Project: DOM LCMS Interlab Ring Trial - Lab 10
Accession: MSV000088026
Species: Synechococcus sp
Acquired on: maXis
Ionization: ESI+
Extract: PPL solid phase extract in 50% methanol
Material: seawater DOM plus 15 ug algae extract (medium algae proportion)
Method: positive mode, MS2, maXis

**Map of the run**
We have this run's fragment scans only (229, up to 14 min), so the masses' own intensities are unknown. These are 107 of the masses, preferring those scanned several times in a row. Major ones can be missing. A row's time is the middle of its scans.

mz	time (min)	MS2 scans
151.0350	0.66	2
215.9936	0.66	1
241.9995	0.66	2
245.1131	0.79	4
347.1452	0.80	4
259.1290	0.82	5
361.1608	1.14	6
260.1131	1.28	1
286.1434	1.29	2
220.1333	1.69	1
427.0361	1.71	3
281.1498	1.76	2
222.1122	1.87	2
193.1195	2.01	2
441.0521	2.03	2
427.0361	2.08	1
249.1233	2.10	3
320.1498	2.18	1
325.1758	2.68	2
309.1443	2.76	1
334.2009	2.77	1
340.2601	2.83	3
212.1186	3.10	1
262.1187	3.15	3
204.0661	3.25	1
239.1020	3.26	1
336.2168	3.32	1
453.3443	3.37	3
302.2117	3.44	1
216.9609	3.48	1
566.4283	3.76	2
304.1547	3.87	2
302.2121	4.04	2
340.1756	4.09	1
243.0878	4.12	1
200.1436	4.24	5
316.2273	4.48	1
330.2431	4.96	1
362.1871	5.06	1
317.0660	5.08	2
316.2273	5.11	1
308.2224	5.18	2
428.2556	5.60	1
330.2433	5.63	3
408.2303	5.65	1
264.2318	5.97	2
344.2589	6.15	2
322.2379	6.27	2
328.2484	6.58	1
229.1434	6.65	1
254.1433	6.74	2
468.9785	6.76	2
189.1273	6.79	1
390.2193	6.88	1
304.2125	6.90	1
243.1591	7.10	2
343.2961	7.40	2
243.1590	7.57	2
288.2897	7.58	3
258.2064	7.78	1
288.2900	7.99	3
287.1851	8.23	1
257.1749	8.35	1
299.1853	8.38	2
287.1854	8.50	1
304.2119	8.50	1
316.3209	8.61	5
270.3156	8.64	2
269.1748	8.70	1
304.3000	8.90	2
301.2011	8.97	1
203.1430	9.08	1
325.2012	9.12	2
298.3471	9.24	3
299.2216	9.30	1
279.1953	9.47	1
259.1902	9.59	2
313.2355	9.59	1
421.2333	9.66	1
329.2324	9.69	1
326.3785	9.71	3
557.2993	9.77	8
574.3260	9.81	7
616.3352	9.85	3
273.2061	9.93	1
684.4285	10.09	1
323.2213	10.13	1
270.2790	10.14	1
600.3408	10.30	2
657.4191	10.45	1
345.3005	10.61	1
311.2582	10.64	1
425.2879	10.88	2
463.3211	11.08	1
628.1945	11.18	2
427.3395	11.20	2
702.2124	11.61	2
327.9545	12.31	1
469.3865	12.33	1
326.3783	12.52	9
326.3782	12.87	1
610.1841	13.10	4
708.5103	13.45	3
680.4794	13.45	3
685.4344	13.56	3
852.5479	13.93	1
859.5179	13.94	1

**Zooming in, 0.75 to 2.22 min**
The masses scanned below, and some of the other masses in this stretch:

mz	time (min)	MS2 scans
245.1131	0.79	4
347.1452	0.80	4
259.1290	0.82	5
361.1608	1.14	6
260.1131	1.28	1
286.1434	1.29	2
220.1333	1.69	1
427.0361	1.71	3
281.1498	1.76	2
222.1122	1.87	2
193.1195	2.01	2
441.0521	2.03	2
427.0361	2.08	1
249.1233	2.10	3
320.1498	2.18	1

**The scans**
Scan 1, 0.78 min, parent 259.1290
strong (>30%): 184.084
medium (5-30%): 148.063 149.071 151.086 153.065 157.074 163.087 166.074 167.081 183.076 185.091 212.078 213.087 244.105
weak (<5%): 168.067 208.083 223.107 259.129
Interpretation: Likely formula C11H18N2O5 ([M+H]+, ion C11H19N2O5+).
Peak formulas, by exact mass: 149.071: C8H9N2O+ | 151.086: C8H11N2O+ | 153.065: C7H9N2O2+ | 166.074: C8H10N2O2+• | 167.081: C8H11N2O2+ | 183.076: C8H11N2O3+ | 184.084: C8H12N2O3+• | 185.091: C8H13N2O3+ | 213.087: C9H13N2O4+ | 223.107: C11H15N2O3+ | 259.129: C11H19N2O5+ (precursor)

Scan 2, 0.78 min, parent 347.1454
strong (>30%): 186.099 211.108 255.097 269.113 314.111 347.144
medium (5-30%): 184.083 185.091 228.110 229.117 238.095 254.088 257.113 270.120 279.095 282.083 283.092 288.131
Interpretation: Likely formula C14H22N2O8 ([M+H]+, ion C14H23N2O8+). Class: Carboxylic acids and derivatives.
Peak formulas, by exact mass: 185.091: C8H13N2O3+ | 211.108: C10H15N2O3+ | 228.110: C10H16N2O4+• | 229.117: C10H17N2O4+ | 238.095: C11H14N2O4+• | 254.088: C11H14N2O5+• | 255.097: C11H15N2O5+ | 257.113: C11H17N2O5+ | 269.113: C12H17N2O5+ | 270.120: C12H18N2O5+• | 279.095: C13H15N2O5+ | 282.083: C12H14N2O6+• | 283.092: C12H15N2O6+ | 288.131: C12H20N2O6+• | 314.111: C13H18N2O7+• | 347.144: C14H23N2O8+ (precursor)

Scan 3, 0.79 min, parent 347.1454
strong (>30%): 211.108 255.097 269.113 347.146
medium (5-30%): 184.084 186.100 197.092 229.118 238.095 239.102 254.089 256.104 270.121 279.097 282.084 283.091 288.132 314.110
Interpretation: Likely formula C14H22N2O8 ([M+H]+, ion C14H23N2O8+).
Peak formulas, by exact mass: 184.084: C8H12N2O3+• | 197.092: C9H13N2O3+ | 211.108: C10H15N2O3+ | 229.118: C10H17N2O4+ | 238.095: C11H14N2O4+• | 239.102: C11H15N2O4+ | 254.089: C11H14N2O5+• | 255.097: C11H15N2O5+ | 256.104: C11H16N2O5+• | 269.113: C12H17N2O5+ | 270.121: C12H18N2O5+• | 279.097: C13H15N2O5+ | 282.084: C12H14N2O6+• | 283.091: C12H15N2O6+ | 314.110: C13H18N2O7+• | 347.146: C14H23N2O8+ (precursor)

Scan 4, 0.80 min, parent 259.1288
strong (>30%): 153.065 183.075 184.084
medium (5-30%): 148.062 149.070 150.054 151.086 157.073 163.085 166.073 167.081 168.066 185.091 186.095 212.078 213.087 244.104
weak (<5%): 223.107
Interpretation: Likely formula C11H18N2O5 ([M+H]+, ion C11H19N2O5+).
Peak formulas, by exact mass: 148.062: C8H8N2O+• | 149.070: C8H9N2O+ | 150.054: C8H8NO2+ | 151.086: C8H11N2O+ | 153.065: C7H9N2O2+ | 163.085: C9H11N2O+ | 166.073: C8H10N2O2+• | 167.081: C8H11N2O2+ | 168.066: C8H10NO3+ | 183.075: C8H11N2O3+ | 184.084: C8H12N2O3+• | 185.091: C8H13N2O3+ | 213.087: C9H13N2O4+ | 223.107: C11H15N2O3+ | 244.104: C10H16N2O5+•

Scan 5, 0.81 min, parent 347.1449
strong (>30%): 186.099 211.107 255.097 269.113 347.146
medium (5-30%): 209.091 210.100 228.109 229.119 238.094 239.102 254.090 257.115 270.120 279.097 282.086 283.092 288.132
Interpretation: Likely formula C14H22N2O8 ([M+H]+, ion C14H23N2O8+). Class: Carboxylic acids and derivatives.
Peak formulas, by exact mass: 209.091: C10H13N2O3+ | 210.100: C10H14N2O3+• | 211.107: C10H15N2O3+ | 228.109: C10H16N2O4+• | 238.094: C11H14N2O4+• | 239.102: C11H15N2O4+ | 254.090: C11H14N2O5+• | 255.097: C11H15N2O5+ | 269.113: C12H17N2O5+ | 270.120: C12H18N2O5+• | 279.097: C13H15N2O5+ | 283.092: C12H15N2O6+ | 347.146: C14H23N2O8+ (precursor)

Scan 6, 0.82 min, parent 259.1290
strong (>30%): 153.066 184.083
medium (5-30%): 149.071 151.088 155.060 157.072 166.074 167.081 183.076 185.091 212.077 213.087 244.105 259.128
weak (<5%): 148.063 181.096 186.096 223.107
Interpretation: Likely formula C11H18N2O5 ([M+H]+, ion C11H19N2O5+).
Peak formulas, by exact mass: 149.071: C8H9N2O+ | 153.066: C7H9N2O2+ | 155.060: C10H7N2+ | 167.081: C8H11N2O2+ | 181.096: C9H13N2O2+ | 183.076: C8H11N2O3+ | 184.083: C8H12N2O3+• | 185.091: C8H13N2O3+ | 213.087: C9H13N2O4+ | 244.105: C10H16N2O5+• | 259.128: C11H19N2O5+ (precursor)

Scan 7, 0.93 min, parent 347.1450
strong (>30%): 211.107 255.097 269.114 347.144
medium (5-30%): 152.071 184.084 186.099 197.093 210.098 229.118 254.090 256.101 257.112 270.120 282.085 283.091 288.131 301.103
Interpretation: Likely formula C14H22N2O8 ([M+H]+, ion C14H23N2O8+). Class: Carboxylic acids and derivatives.
Peak formulas, by exact mass: 152.071: C8H10NO2+ | 184.084: C8H12N2O3+• | 210.098: C10H14N2O3+• | 211.107: C10H15N2O3+ | 229.118: C10H17N2O4+ | 254.090: C11H14N2O5+• | 255.097: C11H15N2O5+ | 257.112: C11H17N2O5+ | 282.085: C12H14N2O6+• | 283.091: C12H15N2O6+ | 288.131: C12H20N2O6+• | 301.103: C12H17N2O7+ | 347.144: C14H23N2O8+ (precursor)

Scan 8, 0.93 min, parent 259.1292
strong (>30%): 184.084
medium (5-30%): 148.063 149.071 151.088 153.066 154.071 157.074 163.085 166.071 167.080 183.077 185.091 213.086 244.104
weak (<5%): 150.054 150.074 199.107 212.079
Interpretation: Likely formula C11H18N2O5 ([M+H]+, ion C11H19N2O5+).
Peak formulas, by exact mass: 149.071: C8H9N2O+ | 150.054: C8H8NO2+ | 153.066: C7H9N2O2+ | 166.071: C5H12NO5+ | 167.080: C8H11N2O2+ | 183.077: C8H11N2O3+ | 184.084: C8H12N2O3+• | 185.091: C8H13N2O3+ | 199.107: C9H15N2O3+ | 213.086: C9H13N2O4+ | 244.104: C10H16N2O5+•

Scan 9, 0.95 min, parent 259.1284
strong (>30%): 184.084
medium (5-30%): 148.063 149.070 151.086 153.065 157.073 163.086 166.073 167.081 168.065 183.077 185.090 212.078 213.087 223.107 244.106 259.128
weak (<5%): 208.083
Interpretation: Likely formula C11H18N2O5 ([M+H]+, ion C11H19N2O5+).
Peak formulas, by exact mass: 149.070: C8H9N2O+ | 151.086: C8H11N2O+ | 153.065: C7H9N2O2+ | 163.086: C9H11N2O+ | 166.073: C8H10N2O2+• | 167.081: C8H11N2O2+ | 168.065: C8H10NO3+ | 183.077: C8H11N2O3+ | 184.084: C8H12N2O3+• | 213.087: C9H13N2O4+ | 223.107: C11H15N2O3+ | 259.128: C11H19N2O5+ (precursor)

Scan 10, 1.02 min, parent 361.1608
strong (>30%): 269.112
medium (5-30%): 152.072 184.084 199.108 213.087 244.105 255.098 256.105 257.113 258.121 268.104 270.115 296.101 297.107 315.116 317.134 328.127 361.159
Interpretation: Likely formula C15H24N2O8 ([M+H]+, ion C15H25N2O8+).
Peak formulas, by exact mass: 184.084: C8H12N2O3+• | 199.108: C9H15N2O3+ | 213.087: C9H13N2O4+ | 244.105: C10H16N2O5+• | 255.098: C11H15N2O5+ | 257.113: C11H17N2O5+ | 258.121: C11H18N2O5+• | 268.104: C12H16N2O5+• | 269.112: C12H17N2O5+ | 296.101: C13H16N2O6+• | 315.116: C13H19N2O7+ | 317.134: C13H21N2O7+ | 361.159: C15H25N2O8+ (precursor)

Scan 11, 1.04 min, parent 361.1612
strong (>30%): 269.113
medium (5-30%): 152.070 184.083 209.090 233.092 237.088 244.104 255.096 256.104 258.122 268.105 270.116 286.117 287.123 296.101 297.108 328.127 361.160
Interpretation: Likely formula C15H24N2O8 ([M+H]+, ion C15H25N2O8+).
Peak formulas, by exact mass: 152.070: C8H10NO2+ | 184.083: C8H12N2O3+• | 233.092: C12H13N2O3+ | 244.104: C10H16N2O5+• | 255.096: C11H15N2O5+ | 256.104: C11H16N2O5+• | 268.105: C12H16N2O5+• | 269.113: C12H17N2O5+ | 287.123: C12H19N2O6+ | 297.108: C13H17N2O6+ | 328.127: C14H20N2O7+• | 361.160: C15H25N2O8+ (precursor)

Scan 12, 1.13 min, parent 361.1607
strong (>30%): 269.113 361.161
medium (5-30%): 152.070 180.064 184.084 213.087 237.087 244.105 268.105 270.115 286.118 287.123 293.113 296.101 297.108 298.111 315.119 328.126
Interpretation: Likely formula C15H24N2O8 ([M+H]+, ion C15H25N2O8+).
Peak formulas, by exact mass: 152.070: C8H10NO2+ | 180.064: C9H10NO3+ | 184.084: C8H12N2O3+• | 213.087: C9H13N2O4+ | 244.105: C10H16N2O5+• | 268.105: C12H16N2O5+• | 269.113: C12H17N2O5+ | 287.123: C12H19N2O6+ | 293.113: C14H17N2O5+ | 297.108: C13H17N2O6+ | 315.119: C13H19N2O7+ | 328.126: C14H20N2O7+• | 361.161: C15H25N2O8+ (precursor)

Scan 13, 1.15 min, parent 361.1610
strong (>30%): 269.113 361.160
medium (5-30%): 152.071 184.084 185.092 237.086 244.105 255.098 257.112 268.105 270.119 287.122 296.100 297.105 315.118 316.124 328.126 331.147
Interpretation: Likely formula C15H24N2O8 ([M+H]+, ion C15H25N2O8+).
Peak formulas, by exact mass: 152.071: C8H10NO2+ | 184.084: C8H12N2O3+• | 185.092: C8H13N2O3+ | 255.098: C11H15N2O5+ | 257.112: C11H17N2O5+ | 268.105: C12H16N2O5+• | 269.113: C12H17N2O5+ | 287.122: C12H19N2O6+ | 296.100: C13H16N2O6+• | 315.118: C13H19N2O7+ | 328.126: C14H20N2O7+• | 331.147: C14H23N2O7+ | 361.160: C15H25N2O8+ (precursor)

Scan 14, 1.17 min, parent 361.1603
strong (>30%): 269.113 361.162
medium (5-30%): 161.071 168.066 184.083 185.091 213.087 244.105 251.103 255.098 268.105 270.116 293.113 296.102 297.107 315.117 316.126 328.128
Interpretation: Likely formula C15H24N2O8 ([M+H]+, ion C15H25N2O8+).
Peak formulas, by exact mass: 161.071: C9H9N2O+ | 184.083: C8H12N2O3+• | 185.091: C8H13N2O3+ | 213.087: C9H13N2O4+ | 244.105: C10H16N2O5+• | 251.103: C12H15N2O4+ | 268.105: C12H16N2O5+• | 269.113: C12H17N2O5+ | 293.113: C14H17N2O5+ | 297.107: C13H17N2O6+ | 315.117: C13H19N2O7+ | 361.162: C15H25N2O8+ (precursor)

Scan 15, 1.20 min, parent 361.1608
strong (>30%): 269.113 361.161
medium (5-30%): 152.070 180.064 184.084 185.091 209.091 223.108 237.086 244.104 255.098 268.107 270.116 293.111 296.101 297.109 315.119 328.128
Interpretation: Likely formula C15H24N2O8 ([M+H]+, ion C15H25N2O8+). Class: Carboxylic acids and derivatives.
Peak formulas, by exact mass: 152.070: C8H10NO2+ | 185.091: C8H13N2O3+ | 209.091: C10H13N2O3+ | 244.104: C10H16N2O5+• | 255.098: C11H15N2O5+ | 269.113: C12H17N2O5+ | 293.111: C14H17N2O5+ | 296.101: C13H16N2O6+• | 315.119: C13H19N2O7+ | 361.161: C15H25N2O8+ (precursor)

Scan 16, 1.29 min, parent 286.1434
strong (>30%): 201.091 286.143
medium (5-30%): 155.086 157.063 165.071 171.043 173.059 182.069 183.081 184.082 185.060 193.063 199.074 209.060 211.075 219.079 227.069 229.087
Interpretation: Likely formula C17H19NO3 ([M+H]+, ion C17H20NO3+).
Peak formulas, by exact mass: 155.086: C12H11+ | 171.043: C11H7O2+ | 173.059: C11H9O2+ | 183.081: C13H11O+ | 185.060: C12H9O2+ | 193.063: C14H9O+ | 199.074: C13H11O2+ | 201.091: C13H13O2+ | 209.060: C14H9O2+ | 211.075: C14H11O2+ | 219.079: C16H11O+ | 227.069: C14H11O3+ | 286.143: C17H20NO3+ (precursor)
Possible structures for C17H19NO3 [M+H]+ (probability): CN1CCC23C4C5=CC1C2C=CC(O)C3OC4=C(O)C=C5 0.14 | none of these 0.86

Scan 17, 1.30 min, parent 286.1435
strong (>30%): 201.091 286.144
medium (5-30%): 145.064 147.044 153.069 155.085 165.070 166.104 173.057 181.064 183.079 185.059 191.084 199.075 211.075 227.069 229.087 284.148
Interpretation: Ion formula C17H20NO3+; adduct and structure open. Class: Morphinans.
Peak formulas, by exact mass: 145.064: C10H9O+ | 147.044: C9H7O2+ | 153.069: C12H9+ | 155.085: C12H11+ | 165.070: C13H9+ | 181.064: C13H9O+ | 183.079: C13H11O+ | 185.059: C12H9O2+ | 191.084: C15H11+ | 199.075: C13H11O2+ | 201.091: C13H13O2+ | 211.075: C14H11O2+ | 227.069: C14H11O3+ | 286.144: C17H20NO3+ (precursor)

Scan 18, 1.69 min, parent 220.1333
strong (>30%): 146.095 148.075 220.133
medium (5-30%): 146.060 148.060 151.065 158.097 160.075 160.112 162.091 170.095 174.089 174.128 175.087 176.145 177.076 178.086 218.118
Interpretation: Tentatively alminoprofen, C=C(C)CNc1ccc(C(C)C(=O)O)cc1 (C13H17NO2, [M+H]+).
Peak formulas, by exact mass: 146.060: C9H8NO+ | 146.095: C10H12N+ | 148.075: C9H10NO+ | 160.075: C10H10NO+ | 160.112: C11H14N+ | 162.091: C10H12NO+ | 178.086: C10H12NO2+ | 220.133: C13H18NO2+ (precursor)
Possible structures for C13H17NO2 [M+H]+ (probability): alminoprofen, C=C(C)CNc1ccc(C(C)C(=O)O)cc1 0.50 | none of these 0.50

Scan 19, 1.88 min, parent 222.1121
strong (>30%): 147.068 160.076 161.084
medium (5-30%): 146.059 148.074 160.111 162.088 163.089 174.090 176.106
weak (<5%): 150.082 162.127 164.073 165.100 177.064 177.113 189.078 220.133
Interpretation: Likely formula C12H15NO3 ([M+H]+, ion C12H16NO3+).
Peak formulas, by exact mass: 146.059: C9H8NO+ | 147.068: C9H9NO+• | 160.076: C10H10NO+ | 160.111: C11H14N+ | 161.084: C10H11NO+• | 176.106: C11H14NO+

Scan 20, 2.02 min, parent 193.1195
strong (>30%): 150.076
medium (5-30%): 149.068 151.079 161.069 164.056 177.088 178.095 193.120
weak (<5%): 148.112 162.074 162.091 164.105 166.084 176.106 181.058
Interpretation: Likely formula C8H12N6 ([M+H]+, ion C8H13N6+).
Peak formulas, by exact mass: 150.076: C6H8N5+ | 177.088: C7H9N6+ | 178.095: C7H10N6+• | 193.120: C8H13N6+ (precursor)

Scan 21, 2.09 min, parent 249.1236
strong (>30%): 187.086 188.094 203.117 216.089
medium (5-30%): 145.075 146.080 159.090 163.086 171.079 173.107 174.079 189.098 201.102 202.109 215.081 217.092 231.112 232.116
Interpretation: Likely formula C13H16N2O3 ([M+H]+, ion C13H17N2O3+).
Peak formulas, by exact mass: 145.075: C9H9N2+ | 146.080: C6H12NO3+ | 159.090: C10H11N2+ | 163.086: C9H11N2O+ | 173.107: C11H13N2+ | 187.086: C11H11N2O+ | 188.094: C11H12N2O+• | 201.102: C12H13N2O+ | 203.117: C12H15N2O+ | 215.081: C12H11N2O2+ | 216.089: C12H12N2O2+• | 231.112: C13H15N2O2+
Possible structures for C13H16N2O3 [M+H]+ (probability): Cc1c(CO)c2c(n1C)C(=O)C=C(N(C)C)C2=O 0.18 | none of these 0.82

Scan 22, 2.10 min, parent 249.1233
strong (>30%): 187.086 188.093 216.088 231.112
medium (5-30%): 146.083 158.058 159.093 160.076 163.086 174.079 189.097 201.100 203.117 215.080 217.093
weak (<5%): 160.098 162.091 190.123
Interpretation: Likely formula C13H16N2O3 ([M+H]+, ion C13H17N2O3+).
Peak formulas, by exact mass: 160.076: C10H10NO+ | 162.091: C10H12NO+ | 163.086: C9H11N2O+ | 187.086: C11H11N2O+ | 188.093: C11H12N2O+• | 190.123: C12H16NO+ | 203.117: C12H15N2O+ | 215.080: C12H11N2O2+ | 216.088: C12H12N2O2+• | 231.112: C13H15N2O2+
Possible structures for C13H16N2O3 [M+H]+ (probability): Cc1c(CO)c2c(n1C)C(=O)C=C(N(C)C)C2=O 0.18 | none of these 0.82

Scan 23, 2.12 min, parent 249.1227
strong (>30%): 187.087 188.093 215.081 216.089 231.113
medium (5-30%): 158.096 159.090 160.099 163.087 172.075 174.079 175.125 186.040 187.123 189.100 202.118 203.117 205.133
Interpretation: Likely formula C13H16N2O3 ([M+H]+, ion C13H17N2O3+).
Peak formulas, by exact mass: 158.096: C11H12N+ | 159.090: C10H11N2+ | 172.075: C11H10NO+ | 174.079: C10H10N2O+• | 187.087: C11H11N2O+ | 188.093: C11H12N2O+• | 203.117: C12H15N2O+ | 205.133: C12H17N2O+ | 215.081: C12H11N2O2+ | 216.089: C12H12N2O2+• | 231.113: C13H15N2O2+
Possible structures for C13H16N2O3 [M+H]+ (probability): Cc1c(CO)c2c(n1C)C(=O)C=C(N(C)C)C2=O 0.18 | none of these 0.82

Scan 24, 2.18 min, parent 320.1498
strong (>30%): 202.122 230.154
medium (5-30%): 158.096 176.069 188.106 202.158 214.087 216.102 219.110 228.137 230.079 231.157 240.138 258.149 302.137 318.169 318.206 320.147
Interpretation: Best ion formula, uncertain: C17H22NO5+.
Peak formulas, by exact mass: 158.096: C11H12N+ | 188.106: C12H14NO+ | 202.122: C13H16NO+ | 202.158: C14H20N+ | 216.102: C13H14NO2+ | 228.137: C15H18NO+ | 230.154: C15H20NO+ | 240.138: C16H18NO+ | 258.149: C16H20NO2+ | 302.137: C17H20NO4+ | 320.147: C17H22NO5+ (precursor)

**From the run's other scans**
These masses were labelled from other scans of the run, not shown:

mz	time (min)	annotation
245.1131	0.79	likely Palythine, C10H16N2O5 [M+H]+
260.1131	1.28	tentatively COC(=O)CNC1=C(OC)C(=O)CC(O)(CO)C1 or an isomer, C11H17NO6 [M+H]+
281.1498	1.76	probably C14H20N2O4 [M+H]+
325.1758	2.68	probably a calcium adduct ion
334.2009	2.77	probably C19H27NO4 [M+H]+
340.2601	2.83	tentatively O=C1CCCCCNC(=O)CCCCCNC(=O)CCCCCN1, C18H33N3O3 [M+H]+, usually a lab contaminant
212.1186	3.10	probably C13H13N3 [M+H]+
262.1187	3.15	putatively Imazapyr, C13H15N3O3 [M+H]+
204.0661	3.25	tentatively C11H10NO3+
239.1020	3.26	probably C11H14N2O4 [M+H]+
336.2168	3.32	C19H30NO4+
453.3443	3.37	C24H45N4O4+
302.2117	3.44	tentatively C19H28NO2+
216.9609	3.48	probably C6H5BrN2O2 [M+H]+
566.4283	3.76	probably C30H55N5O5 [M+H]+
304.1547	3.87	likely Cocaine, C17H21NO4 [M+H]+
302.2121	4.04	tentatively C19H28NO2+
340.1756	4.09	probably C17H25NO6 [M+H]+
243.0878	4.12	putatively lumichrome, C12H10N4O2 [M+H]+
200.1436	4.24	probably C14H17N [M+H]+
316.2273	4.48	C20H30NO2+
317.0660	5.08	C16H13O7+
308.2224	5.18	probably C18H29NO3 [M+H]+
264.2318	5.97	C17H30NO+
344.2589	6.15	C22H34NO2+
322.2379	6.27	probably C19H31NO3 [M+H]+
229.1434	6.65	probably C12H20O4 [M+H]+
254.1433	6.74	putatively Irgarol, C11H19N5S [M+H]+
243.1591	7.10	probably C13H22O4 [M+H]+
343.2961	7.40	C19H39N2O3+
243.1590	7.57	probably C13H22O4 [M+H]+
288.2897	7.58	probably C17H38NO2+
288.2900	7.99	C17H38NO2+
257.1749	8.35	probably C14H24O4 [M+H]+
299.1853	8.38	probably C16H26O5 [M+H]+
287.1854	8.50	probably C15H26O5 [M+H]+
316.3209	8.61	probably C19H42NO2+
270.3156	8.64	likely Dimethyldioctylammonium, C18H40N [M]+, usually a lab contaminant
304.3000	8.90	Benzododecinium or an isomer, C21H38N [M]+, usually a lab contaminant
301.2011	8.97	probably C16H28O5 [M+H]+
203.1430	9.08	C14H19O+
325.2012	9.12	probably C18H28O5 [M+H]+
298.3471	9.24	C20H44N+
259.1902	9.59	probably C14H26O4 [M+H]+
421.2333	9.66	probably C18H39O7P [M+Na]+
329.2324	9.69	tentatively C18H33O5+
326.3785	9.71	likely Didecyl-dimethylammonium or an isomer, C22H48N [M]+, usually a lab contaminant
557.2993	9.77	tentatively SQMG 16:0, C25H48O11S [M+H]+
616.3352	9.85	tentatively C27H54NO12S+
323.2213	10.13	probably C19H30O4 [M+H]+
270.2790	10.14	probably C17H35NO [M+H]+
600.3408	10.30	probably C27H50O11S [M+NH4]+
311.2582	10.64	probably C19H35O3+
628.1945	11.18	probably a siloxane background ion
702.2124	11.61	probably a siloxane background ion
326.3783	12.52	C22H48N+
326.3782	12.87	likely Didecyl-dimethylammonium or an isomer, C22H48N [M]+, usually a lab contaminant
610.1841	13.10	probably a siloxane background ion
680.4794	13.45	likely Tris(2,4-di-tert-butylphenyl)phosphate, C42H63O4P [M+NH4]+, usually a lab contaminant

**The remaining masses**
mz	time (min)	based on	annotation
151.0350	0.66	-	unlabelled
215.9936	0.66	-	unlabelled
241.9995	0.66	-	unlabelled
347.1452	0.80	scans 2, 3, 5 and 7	probably C14H22N2O8 [M+H]+
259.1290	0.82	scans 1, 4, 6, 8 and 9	probably C11H18N2O5 [M+H]+
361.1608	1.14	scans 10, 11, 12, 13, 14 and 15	probably C15H24N2O8 [M+H]+
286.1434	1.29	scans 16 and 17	probably C17H19NO3 [M+H]+
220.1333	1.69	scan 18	tentatively alminoprofen, C13H17NO2 [M+H]+
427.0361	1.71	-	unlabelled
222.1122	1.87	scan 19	probably C12H15NO3 [M+H]+
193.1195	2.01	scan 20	probably C8H12N6 [M+H]+
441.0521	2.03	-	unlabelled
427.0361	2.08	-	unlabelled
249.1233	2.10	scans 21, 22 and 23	probably C13H16N2O3 [M+H]+
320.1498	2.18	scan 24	tentatively C17H22NO5+
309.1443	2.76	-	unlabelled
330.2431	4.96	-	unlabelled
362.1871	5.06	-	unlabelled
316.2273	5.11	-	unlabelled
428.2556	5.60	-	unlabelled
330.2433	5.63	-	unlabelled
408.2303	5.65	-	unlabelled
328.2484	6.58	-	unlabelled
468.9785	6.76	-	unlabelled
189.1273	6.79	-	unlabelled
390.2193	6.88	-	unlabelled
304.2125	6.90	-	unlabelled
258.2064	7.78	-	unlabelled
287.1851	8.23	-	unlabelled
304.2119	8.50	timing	probably [M+NH4]+ of the molecule that gives 287.1854 (C15H26O5)
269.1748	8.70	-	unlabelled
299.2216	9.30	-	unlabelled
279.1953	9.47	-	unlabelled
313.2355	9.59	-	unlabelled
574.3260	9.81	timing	probably [M+NH4]+ of the molecule that gives 557.2993 (tentatively SQMG 16:0)
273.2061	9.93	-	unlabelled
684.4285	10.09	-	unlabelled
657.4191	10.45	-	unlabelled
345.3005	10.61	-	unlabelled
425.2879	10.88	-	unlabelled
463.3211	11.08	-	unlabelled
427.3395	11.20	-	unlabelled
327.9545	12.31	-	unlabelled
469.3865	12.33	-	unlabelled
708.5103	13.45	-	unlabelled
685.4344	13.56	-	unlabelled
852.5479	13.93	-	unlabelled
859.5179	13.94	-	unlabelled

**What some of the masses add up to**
- At 8.50 min, 2 masses probably come from one molecule, C15H26O5: 287.1854 [M+H]+ and 304.2119 [M+NH4]+.
- At 9.77 min, 2 masses probably come from one molecule, tentatively SQMG 16:0 (C25H48O11S): 557.2993 [M+H]+ and 574.3260 [M+NH4]+.